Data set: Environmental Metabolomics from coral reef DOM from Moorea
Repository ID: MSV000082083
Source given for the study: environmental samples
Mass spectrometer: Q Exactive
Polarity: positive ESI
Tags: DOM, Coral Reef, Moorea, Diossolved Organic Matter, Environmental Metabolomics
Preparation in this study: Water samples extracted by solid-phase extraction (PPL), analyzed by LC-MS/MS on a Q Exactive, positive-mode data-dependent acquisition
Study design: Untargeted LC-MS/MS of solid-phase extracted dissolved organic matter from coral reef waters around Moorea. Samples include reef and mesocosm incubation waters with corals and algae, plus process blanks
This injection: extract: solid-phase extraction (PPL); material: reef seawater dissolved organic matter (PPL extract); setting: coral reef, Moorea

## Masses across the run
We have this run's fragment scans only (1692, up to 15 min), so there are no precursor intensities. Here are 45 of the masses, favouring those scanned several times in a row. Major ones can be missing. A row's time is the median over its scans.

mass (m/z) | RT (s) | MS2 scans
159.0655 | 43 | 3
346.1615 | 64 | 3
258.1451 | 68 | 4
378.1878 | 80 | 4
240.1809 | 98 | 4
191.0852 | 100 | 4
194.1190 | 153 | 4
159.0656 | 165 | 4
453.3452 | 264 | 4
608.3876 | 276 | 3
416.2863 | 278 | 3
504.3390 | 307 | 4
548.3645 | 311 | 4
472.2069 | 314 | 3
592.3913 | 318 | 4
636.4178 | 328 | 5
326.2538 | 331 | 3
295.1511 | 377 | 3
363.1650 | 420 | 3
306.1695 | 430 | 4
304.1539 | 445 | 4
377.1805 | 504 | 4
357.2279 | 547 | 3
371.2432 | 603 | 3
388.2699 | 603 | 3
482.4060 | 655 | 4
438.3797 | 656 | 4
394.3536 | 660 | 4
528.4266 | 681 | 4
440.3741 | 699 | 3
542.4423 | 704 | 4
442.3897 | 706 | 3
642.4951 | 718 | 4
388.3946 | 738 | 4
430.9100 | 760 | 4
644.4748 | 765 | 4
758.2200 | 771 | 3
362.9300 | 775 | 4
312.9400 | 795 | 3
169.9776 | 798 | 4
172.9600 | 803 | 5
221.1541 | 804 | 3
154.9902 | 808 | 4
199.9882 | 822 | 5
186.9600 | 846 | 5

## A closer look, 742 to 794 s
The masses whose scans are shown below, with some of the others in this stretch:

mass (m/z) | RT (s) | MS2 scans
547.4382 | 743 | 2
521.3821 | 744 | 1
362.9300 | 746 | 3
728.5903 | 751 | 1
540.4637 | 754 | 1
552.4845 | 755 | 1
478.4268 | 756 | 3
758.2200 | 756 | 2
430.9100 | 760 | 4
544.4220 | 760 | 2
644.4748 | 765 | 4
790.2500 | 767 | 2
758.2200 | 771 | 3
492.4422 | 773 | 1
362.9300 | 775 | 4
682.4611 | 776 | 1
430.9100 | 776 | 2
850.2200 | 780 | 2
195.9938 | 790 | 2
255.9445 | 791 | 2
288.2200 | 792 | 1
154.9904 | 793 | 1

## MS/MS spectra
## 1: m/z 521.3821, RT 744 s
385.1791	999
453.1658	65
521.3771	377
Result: Composition C29H54NaO6+; not identified further. This ion alone may not settle the call. Much of the strong signal is not assigned to this ion.

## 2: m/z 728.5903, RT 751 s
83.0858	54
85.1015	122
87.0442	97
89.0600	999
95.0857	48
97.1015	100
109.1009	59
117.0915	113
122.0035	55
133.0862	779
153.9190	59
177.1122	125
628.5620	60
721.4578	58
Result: [M+NH4]+ of C38H78O11; a weak lead is CCCCCCCCCCCCCCCCCCOCCOCCOCCOCCOCCOCCOCCOCCOCCOCCO or something close to it. Class: Organooxygen compounds.
Assigned peaks:
- 83.0858: C6H11+
- 85.1015: C6H13+
- 87.0442: C4H7O2+
- 95.0857: C7H11+
- 97.1015: C7H13+
- 109.1009: C8H13+
- 117.0915: C6H13O2+

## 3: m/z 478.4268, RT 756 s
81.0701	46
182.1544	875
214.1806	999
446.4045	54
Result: Likely formula C30H55NO3 ([M+H]+, ion C30H56NO3+).
Assigned peaks:
- 81.0701: C6H9+
- 182.1544: C11H20NO+
- 214.1806: C12H24NO2+

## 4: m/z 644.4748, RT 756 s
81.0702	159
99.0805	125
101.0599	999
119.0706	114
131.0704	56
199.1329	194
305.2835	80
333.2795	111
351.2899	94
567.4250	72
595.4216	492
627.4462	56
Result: Likely formula C35H62O9 ([M+NH4]+, ion C35H66NO9+).
Assigned peaks:
- 81.0702: C6H9+
- 99.0805: C6H11O+
- 101.0599: C5H9O2+
- 119.0706: C5H11O3+
- 131.0704: C6H11O3+
- 199.1329: C11H19O3+
- 305.2835: C21H37O+
- 333.2795: C22H37O2+
- 351.2899: C22H39O3+
- 567.4250: C33H59O7+
- 595.4216: C34H59O8+
- 627.4462: C35H63O9+

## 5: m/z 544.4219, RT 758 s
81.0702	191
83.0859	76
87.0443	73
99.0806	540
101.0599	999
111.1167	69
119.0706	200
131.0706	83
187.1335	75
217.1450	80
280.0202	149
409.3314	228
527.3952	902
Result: Likely formula C30H54O7 ([M+NH4]+, ion C30H58NO7+).
Assigned peaks:
- 81.0702: C6H9+
- 83.0859: C6H11+
- 87.0443: C4H7O2+
- 99.0806: C6H11O+
- 101.0599: C5H9O2+
- 111.1167: C8H15+
- 119.0706: C5H11O3+
- 131.0706: C6H11O3+
- 187.1335: C10H19O3+
- 217.1450: C11H21O4+
- 409.3314: C25H45O4+
- 527.3952: C30H55O7+

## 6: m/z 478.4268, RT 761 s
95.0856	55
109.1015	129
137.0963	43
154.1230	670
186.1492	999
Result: Composition C30H56NO3+; not identified further.
Assigned peaks:
- 95.0856: C7H11+
- 109.1015: C8H13+
- 137.0963: C9H13O+
- 154.1230: C9H16NO+
- 186.1492: C10H20NO2+

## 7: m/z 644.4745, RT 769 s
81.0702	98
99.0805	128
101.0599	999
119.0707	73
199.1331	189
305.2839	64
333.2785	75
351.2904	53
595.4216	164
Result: Likely formula C35H62O9 ([M+NH4]+, ion C35H66NO9+).
Assigned peaks:
- 81.0702: C6H9+
- 99.0805: C6H11O+
- 101.0599: C5H9O2+
- 119.0707: C5H11O3+
- 199.1331: C11H19O3+
- 305.2839: C21H37O+
- 333.2785: C22H37O2+
- 351.2904: C22H39O3+
- 595.4216: C34H59O8+

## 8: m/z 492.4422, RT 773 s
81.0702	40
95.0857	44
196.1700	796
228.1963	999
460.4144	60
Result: Likely formula C31H57NO3 ([M+H]+, ion C31H58NO3+).
Assigned peaks:
- 81.0702: C6H9+
- 95.0857: C7H11+
- 196.1700: C12H22NO+
- 228.1963: C13H26NO2+
- 460.4144: C30H54NO2+

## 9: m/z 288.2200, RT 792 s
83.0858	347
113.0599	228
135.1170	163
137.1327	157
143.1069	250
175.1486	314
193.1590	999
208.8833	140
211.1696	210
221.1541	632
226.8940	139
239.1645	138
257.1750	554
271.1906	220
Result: Low-mass fragments fit 137.1327 C10H17+, 83.0858 C6H11+. Formula: undetermined. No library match.

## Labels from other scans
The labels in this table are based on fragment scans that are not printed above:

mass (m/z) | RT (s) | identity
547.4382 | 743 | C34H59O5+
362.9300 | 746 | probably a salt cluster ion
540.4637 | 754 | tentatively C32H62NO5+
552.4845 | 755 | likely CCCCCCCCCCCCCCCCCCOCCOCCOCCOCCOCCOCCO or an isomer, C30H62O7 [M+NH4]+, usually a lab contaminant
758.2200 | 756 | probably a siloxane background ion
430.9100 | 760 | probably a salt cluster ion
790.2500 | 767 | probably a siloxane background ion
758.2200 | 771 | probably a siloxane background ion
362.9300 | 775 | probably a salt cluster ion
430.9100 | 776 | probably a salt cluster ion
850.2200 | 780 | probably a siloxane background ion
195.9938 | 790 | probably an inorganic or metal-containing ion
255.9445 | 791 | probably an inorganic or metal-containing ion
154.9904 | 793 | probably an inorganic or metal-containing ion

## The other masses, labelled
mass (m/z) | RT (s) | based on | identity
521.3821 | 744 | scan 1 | probably C29H54NaO6+ (the spectrum may be mixed)
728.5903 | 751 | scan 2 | tentatively CCCCCCCCCCCCCCCCCCOCCOCCOCCOCCOCCOCCOCCOCCOCCOCCO or an isomer, C38H78O11 [M+NH4]+, usually a lab contaminant
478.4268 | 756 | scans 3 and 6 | probably C30H55NO3 [M+H]+
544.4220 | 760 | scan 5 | probably C30H54O7 [M+NH4]+
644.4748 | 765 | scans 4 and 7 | probably C35H62O9 [M+NH4]+
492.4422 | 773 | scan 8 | probably C31H57NO3 [M+H]+
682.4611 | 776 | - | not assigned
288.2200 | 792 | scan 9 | not assigned